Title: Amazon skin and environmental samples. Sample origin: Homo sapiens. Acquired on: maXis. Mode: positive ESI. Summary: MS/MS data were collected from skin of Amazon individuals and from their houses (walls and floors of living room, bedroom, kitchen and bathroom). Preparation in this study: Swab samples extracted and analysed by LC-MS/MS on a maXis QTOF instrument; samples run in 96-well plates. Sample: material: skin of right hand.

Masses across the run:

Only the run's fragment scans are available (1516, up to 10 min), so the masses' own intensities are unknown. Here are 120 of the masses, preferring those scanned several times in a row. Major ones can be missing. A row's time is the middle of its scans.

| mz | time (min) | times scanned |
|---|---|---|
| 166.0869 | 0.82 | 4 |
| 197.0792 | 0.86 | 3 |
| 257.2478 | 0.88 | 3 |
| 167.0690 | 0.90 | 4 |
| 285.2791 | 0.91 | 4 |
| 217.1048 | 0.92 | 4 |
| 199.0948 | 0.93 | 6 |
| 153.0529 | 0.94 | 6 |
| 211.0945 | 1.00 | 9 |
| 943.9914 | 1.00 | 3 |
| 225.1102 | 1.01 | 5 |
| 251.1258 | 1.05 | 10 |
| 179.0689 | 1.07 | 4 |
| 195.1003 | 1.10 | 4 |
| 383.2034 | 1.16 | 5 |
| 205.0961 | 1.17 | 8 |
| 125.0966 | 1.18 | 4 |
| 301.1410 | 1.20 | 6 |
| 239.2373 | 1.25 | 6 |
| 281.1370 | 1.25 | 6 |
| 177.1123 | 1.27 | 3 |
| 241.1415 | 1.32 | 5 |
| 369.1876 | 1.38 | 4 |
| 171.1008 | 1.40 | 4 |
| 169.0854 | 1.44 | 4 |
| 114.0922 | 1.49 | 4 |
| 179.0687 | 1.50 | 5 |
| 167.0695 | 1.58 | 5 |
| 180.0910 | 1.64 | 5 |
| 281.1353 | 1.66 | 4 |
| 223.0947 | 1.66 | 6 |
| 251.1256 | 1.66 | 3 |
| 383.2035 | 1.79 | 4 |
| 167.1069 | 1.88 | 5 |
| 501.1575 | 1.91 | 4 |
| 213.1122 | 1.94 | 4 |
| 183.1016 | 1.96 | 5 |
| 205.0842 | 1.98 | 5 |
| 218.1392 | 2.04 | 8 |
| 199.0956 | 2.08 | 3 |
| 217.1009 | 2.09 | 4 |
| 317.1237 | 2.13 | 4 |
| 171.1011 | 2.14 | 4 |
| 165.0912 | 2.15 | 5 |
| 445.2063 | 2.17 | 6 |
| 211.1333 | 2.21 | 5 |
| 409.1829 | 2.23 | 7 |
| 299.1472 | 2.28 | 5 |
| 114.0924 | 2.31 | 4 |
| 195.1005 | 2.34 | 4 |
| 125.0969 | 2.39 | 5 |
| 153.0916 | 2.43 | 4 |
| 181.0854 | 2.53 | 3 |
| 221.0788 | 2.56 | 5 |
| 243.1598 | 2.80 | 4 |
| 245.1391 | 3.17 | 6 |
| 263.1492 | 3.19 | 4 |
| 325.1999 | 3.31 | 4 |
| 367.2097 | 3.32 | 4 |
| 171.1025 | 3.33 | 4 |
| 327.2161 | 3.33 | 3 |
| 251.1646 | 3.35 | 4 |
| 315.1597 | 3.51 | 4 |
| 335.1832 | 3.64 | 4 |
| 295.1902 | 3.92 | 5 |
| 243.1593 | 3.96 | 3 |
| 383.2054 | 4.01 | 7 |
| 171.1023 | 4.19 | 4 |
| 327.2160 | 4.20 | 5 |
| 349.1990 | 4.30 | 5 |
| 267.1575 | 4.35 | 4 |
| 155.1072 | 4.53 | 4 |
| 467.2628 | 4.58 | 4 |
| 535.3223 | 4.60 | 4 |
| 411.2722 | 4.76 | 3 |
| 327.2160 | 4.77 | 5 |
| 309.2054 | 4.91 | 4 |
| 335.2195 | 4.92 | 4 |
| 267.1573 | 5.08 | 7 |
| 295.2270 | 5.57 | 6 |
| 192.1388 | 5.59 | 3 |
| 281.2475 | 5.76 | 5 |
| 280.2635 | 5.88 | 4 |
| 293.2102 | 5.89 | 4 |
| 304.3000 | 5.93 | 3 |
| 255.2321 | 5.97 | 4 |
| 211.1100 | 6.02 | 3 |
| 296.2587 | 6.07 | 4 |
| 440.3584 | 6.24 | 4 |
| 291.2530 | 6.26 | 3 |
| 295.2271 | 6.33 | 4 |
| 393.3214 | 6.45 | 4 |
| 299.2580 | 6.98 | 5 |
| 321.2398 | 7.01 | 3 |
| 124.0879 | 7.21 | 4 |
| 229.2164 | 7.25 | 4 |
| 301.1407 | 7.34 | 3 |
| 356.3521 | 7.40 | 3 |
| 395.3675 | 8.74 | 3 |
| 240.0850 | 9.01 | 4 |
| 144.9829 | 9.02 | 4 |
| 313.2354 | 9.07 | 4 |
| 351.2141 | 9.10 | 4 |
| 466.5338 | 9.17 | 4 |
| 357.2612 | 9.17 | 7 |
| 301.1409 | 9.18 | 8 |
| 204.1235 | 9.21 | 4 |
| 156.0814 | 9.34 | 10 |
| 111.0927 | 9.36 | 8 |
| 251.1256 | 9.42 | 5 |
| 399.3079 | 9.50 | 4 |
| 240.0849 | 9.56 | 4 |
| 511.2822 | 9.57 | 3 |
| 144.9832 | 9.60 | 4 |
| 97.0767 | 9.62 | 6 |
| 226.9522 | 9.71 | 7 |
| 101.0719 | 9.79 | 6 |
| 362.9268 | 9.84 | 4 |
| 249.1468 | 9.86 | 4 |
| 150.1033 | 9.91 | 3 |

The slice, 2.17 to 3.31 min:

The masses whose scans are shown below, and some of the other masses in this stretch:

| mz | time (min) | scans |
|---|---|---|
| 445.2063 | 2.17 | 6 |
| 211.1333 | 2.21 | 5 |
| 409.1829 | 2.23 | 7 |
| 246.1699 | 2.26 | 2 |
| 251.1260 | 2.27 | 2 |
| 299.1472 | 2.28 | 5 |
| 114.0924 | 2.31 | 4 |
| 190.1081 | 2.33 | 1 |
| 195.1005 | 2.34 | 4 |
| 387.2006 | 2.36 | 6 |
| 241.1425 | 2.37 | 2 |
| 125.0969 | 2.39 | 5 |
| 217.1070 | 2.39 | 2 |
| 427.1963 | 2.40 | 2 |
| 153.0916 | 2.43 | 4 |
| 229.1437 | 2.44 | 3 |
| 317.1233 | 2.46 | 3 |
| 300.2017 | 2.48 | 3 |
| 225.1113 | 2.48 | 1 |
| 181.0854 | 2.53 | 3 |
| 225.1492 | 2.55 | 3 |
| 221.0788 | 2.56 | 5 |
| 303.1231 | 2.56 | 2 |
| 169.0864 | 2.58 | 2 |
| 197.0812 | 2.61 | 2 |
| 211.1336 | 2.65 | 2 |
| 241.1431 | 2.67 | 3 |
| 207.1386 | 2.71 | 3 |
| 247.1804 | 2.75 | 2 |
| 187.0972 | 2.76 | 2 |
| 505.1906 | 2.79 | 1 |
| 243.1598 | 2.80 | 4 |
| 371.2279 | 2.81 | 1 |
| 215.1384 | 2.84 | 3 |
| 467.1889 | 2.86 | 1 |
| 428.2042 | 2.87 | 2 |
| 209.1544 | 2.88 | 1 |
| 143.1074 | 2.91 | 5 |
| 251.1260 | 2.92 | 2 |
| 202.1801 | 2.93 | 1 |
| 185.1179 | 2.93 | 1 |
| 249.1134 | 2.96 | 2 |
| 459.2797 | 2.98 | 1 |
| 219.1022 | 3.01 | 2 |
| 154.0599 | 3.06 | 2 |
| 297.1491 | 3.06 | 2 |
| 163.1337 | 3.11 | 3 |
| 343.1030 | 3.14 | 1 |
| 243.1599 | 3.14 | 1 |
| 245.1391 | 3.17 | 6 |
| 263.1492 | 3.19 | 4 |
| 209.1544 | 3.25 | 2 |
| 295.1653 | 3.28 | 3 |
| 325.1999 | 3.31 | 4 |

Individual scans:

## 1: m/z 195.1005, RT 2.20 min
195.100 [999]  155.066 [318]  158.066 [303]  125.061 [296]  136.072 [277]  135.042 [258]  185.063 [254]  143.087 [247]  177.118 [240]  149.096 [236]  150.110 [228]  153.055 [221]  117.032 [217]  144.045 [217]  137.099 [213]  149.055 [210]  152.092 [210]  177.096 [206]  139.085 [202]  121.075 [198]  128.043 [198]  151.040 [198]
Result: Best ion formula, uncertain: C9H16NaO3+. A better scan would help confirm this. Some main peaks are unassigned, so the spectrum may be mixed.

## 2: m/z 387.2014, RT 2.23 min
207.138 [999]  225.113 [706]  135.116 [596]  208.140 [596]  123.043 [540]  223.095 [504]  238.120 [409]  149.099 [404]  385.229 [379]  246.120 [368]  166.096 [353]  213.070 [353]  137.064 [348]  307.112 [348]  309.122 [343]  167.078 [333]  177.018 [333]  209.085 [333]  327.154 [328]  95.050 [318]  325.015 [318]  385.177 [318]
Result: Best ion formula, uncertain: C19H31O8+. A better scan would help confirm this. Some main peaks are unassigned, so the spectrum may be mixed.

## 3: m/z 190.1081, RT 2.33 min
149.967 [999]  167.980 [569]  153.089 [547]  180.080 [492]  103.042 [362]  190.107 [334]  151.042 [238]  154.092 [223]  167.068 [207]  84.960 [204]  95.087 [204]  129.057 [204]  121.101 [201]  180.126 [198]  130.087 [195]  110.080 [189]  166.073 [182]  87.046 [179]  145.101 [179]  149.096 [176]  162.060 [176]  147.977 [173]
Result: Best ion formula, uncertain: C8H16NO4+. Some main peaks are unassigned, so the spectrum may be mixed.

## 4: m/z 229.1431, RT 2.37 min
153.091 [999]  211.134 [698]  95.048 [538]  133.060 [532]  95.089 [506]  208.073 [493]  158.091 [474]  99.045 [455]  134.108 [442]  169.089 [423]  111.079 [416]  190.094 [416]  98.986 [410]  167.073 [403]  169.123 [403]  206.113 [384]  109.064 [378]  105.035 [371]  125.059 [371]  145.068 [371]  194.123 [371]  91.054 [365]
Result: Composition C12H21O4+; not identified further. Some main peaks are unassigned, so the spectrum may be mixed.

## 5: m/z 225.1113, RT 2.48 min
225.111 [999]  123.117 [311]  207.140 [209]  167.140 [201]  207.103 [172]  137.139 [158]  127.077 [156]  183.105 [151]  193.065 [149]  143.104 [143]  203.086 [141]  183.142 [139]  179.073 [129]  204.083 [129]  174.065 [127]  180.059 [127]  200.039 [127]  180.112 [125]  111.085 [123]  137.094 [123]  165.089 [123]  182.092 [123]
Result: Best ion formula, uncertain: C10H18NaO4+. A better scan would help confirm this.

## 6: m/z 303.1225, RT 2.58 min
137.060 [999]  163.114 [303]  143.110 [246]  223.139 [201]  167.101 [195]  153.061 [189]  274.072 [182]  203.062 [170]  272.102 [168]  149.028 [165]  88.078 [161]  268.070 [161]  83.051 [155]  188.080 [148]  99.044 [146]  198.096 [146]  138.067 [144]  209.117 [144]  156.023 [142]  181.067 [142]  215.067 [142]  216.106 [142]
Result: Best ion formula, uncertain: C17H19O5+. Some main peaks are unassigned, so the spectrum may be mixed.

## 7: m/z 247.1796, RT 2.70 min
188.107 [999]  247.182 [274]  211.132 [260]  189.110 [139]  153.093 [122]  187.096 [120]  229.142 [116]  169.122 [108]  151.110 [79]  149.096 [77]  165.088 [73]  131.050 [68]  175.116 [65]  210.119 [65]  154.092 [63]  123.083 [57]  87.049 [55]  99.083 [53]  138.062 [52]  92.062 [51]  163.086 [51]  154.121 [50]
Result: C15H23N2O+; most likely C15H22N2O as [M+H]+. No structure assigned. A better scan would help confirm this. Estimated probability 0.76.
Fragment ions:
247.182 precursor
188.107 C12H14NO+ (loss of C3H9N)
163.086 C9H11N2O+ (loss of C6H12)
149.096 C10H13O+ (loss of C5H10N2)
131.050 C9H7O+ (loss of C6H16N2)

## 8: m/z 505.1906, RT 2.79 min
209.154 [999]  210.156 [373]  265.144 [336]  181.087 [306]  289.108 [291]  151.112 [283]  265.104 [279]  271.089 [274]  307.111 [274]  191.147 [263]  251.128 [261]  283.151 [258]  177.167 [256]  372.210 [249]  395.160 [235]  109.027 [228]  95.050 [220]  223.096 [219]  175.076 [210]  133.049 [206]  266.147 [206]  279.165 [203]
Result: Fragments with one fitting formula: 151.112 C10H15O+, 95.050 C6H7O+.

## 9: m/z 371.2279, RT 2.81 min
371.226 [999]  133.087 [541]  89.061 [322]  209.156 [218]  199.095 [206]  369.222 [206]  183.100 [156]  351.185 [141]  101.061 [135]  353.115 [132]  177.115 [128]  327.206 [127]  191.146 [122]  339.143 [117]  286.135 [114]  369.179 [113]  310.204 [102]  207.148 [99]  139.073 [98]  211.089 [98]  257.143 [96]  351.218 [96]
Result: Best ion formula, uncertain: C16H35O9+.

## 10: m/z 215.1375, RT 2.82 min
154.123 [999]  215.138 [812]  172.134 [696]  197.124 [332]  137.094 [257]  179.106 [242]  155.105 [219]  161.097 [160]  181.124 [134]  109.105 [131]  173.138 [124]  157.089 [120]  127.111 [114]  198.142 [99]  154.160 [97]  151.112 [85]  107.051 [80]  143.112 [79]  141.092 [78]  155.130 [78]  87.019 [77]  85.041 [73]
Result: Unknown.

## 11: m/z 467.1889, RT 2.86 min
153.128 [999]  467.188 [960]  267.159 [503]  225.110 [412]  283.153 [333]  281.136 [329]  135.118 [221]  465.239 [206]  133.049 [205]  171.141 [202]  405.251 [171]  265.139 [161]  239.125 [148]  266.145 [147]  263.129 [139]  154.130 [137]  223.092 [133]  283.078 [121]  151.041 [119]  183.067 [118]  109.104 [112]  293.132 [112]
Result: Best ion formula, uncertain: C21H32NaO10+. Another ion of the same compound would help confirm this. Estimated probability 0.76.
Fragment ions:
467.188 precursor
283.078 C11H16NaO7+ (loss of C10H16O3)
281.136 C13H22NaO5+ (loss of C8H10O5)
267.159 C15H23O4+
263.129 C15H19O4+
239.125 C11H20NaO4+
225.110 C10H18NaO4+
153.128 C10H17O+
135.118 C10H15+
133.049 C5H9O4+

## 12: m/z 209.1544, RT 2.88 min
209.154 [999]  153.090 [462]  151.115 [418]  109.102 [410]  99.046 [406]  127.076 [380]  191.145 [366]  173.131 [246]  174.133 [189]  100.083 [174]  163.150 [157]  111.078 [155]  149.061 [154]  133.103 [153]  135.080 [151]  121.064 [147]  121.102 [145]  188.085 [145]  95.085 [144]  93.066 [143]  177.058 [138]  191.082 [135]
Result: Composition C13H21O2+; not identified further.

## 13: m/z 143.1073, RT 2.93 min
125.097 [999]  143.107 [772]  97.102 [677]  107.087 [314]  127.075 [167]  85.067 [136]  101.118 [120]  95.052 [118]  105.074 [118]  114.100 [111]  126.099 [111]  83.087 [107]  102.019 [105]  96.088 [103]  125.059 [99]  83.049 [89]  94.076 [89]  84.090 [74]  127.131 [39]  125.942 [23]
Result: C8H15O2+; most likely C8H14O2 as [M+H]+. No structure assigned. A better scan would help confirm this. Estimated probability 0.78.
Candidates for C8H14O2 [M+H]+, with the chance of each:
gamma-Octanolactone, CCCCC1CCC(=O)O1 (0.11)
4,6-dimethyloxepan-2-one, CC1COC(=O)CC(C)C1 (0.04)
2,2,5,5-tetramethyloxolan-3-one, CC1(C)CC(=O)C(C)(C)O1 (0.03)
4-hydroxy-6-methylhept-3-en-2-one, CC(=O)C=C(O)CC(C)C (0.03)
other (0.79)
Fragment ions:
143.107 precursor
127.075 C7H11O2+ (loss of CH4)
125.097 C8H13O+ (loss of H2O)
97.102 C7H13+ (loss of CH2O2)
83.049 C5H7O+ (loss of C3H8O)

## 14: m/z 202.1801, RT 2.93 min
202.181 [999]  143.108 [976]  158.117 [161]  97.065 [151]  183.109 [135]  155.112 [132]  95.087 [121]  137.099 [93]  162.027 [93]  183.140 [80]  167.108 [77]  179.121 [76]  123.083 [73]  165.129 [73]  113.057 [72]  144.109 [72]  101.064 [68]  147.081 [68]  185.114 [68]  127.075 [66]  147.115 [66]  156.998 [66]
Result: C11H24NO2+; most likely C11H23NO2 as [M+H]+. No structure assigned. Estimated probability 0.79.
Fragment ions:
202.181 precursor
158.117 C8H16NO2+ (loss of C3H8)
143.108 C8H15O2+ (loss of C3H9N)
97.065 C6H9O+

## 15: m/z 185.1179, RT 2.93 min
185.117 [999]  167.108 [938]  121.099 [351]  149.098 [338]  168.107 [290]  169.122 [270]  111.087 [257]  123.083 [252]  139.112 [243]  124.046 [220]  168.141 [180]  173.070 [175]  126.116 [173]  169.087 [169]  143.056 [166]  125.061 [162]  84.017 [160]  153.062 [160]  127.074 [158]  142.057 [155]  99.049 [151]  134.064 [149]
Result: C10H17O3+; most likely C10H16O3 as [M+H]+. No structure assigned. Some main peaks are unassigned, so the spectrum may be mixed.

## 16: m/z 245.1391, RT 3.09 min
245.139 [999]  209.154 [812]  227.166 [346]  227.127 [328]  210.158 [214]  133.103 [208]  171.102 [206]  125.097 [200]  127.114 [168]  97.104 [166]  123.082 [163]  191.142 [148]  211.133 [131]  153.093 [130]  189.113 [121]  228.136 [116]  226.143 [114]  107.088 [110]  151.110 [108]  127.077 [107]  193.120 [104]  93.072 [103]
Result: Best ion formula, uncertain: C12H21O5+. Some main peaks are unassigned, so the spectrum may be mixed.

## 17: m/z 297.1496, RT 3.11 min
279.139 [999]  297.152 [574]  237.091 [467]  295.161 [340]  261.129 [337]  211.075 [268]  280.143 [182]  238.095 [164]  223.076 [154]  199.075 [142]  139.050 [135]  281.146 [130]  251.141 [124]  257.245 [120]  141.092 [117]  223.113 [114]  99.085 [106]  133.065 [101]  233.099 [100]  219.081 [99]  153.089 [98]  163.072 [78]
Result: Mass differences fit H2O to 279.139, 2 H2O to 261.129.

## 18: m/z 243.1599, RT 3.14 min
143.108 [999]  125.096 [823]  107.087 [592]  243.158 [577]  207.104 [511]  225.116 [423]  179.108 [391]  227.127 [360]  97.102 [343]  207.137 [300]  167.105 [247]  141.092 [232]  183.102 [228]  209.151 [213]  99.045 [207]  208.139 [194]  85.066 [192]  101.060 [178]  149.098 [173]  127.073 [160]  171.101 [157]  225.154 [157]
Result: Composition C13H23O4+; not identified further. A better scan would help confirm this.

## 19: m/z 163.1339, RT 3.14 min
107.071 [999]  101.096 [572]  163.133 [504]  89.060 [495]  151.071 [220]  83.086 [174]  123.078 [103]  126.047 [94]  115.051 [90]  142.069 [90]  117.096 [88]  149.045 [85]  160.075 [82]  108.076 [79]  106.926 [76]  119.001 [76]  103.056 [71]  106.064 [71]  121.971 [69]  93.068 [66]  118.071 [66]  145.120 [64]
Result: Best ion formula, uncertain: C8H19O3+.

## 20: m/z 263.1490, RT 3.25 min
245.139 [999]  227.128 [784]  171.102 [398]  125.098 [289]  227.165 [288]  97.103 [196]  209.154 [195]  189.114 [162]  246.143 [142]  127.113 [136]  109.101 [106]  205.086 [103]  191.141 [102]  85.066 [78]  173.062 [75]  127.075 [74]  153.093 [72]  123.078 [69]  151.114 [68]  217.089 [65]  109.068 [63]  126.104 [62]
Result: A weak lead: MG 9:1;O2, C12H22O6, [M+H]+. A better scan would help confirm this. Estimated probability 0.69.
Fragment ions:
245.139 C12H21O5+ (loss of H2O)
227.128 C12H19O4+ (loss of 2 H2O)
171.102 C9H15O3+ (loss of C3H8O3)
127.113 C8H15O+ (loss of C4H8O5)
127.075 C7H11O2+ (loss of C5H12O4)
109.101 C8H13+ (loss of C4H10O6)
85.066 C5H9O+ (loss of C7H14O5)

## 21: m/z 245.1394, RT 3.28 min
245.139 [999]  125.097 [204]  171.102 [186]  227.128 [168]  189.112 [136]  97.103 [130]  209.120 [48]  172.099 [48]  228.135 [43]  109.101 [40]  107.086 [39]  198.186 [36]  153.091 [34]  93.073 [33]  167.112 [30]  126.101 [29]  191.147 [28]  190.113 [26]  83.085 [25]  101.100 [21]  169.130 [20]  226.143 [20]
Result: Elutes with scan 20, and together they fit one molecule, C12H22O6, as [M+H]+ there and [M+H-H2O]+ here. That would make the ion C12H21O5+.
Fragment ions:
245.139 precursor
227.128 C12H19O4+ (loss of H2O)
189.112 C9H17O4+ (loss of C3H4O)
171.102 C9H15O3+ (loss of C3H6O2)
153.091 C9H13O2+ (loss of C3H8O3)
125.097 C8H13O+ (loss of C4H8O4)
109.101 C8H13+ (loss of C4H8O5)
107.086 C8H11+ (loss of C4H10O5)
83.085 C6H11+ (loss of C6H10O5)

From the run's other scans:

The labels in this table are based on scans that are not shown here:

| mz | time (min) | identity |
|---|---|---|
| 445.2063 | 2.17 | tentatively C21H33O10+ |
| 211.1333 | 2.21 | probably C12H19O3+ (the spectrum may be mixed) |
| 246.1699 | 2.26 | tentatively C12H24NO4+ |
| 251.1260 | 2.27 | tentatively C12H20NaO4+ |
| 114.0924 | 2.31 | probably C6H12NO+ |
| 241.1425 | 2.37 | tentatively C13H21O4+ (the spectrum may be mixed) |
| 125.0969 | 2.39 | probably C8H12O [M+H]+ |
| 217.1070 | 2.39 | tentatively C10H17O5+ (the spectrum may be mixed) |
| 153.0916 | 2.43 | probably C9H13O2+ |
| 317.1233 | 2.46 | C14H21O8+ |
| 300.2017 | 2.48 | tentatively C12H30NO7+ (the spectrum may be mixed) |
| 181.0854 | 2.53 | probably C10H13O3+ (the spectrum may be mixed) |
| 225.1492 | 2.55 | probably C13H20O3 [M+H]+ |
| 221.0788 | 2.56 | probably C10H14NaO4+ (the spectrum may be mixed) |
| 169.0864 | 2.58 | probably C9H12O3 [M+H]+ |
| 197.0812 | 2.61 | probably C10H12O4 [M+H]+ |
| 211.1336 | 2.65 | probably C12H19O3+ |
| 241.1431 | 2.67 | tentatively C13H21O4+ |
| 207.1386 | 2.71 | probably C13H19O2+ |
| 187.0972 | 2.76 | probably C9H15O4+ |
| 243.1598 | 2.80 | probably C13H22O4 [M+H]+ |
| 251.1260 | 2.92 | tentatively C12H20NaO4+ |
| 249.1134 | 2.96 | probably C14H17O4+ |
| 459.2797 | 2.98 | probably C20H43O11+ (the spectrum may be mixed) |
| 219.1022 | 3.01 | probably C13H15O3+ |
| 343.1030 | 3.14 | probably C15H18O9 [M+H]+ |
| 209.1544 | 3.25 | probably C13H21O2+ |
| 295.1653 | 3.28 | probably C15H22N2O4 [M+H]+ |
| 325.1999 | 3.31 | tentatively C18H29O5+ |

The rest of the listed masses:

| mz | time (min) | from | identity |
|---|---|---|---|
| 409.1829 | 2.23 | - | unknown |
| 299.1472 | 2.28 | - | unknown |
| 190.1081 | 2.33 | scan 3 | tentatively C8H16NO4+ (the spectrum may be mixed) |
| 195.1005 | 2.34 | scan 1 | tentatively C9H16NaO3+ (the spectrum may be mixed) |
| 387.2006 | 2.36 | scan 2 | tentatively C19H31O8+ (the spectrum may be mixed) |
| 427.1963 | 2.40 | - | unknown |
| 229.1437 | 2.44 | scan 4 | probably C12H21O4+ (the spectrum may be mixed) |
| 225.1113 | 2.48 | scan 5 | tentatively C10H18NaO4+ |
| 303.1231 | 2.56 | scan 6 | tentatively C17H19O5+ (the spectrum may be mixed) |
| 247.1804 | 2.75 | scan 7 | probably C15H22N2O [M+H]+ |
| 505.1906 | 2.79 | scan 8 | unknown |
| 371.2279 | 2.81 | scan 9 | tentatively C16H35O9+ |
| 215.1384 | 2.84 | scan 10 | unknown |
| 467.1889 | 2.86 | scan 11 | tentatively C21H32NaO10+ |
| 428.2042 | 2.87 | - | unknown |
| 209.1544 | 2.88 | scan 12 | probably C13H21O2+ |
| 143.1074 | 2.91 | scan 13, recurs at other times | probably C8H14O2 [M+H]+ (perhaps background, or a peak's tail) |
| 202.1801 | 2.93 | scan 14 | probably C11H23NO2 [M+H]+ |
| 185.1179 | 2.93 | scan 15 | probably C10H16O3 [M+H]+ (the spectrum may be mixed) |
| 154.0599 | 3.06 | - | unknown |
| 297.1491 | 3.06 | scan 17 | unknown |
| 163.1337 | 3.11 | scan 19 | tentatively C8H19O3+ |
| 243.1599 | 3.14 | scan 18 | probably C13H23O4+ |
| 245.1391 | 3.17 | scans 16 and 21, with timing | probably [M+H-H2O]+ of the molecule that gives 263.1492 (tentatively MG 9:1;O2) |
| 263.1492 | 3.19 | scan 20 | tentatively MG 9:1;O2, C12H22O6 [M+H]+ |

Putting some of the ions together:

- At 3.19 min, 2 masses probably come from one molecule, tentatively MG 9:1;O2 (C12H22O6): 263.1492 [M+H]+ and 245.1391 [M+H-H2O]+.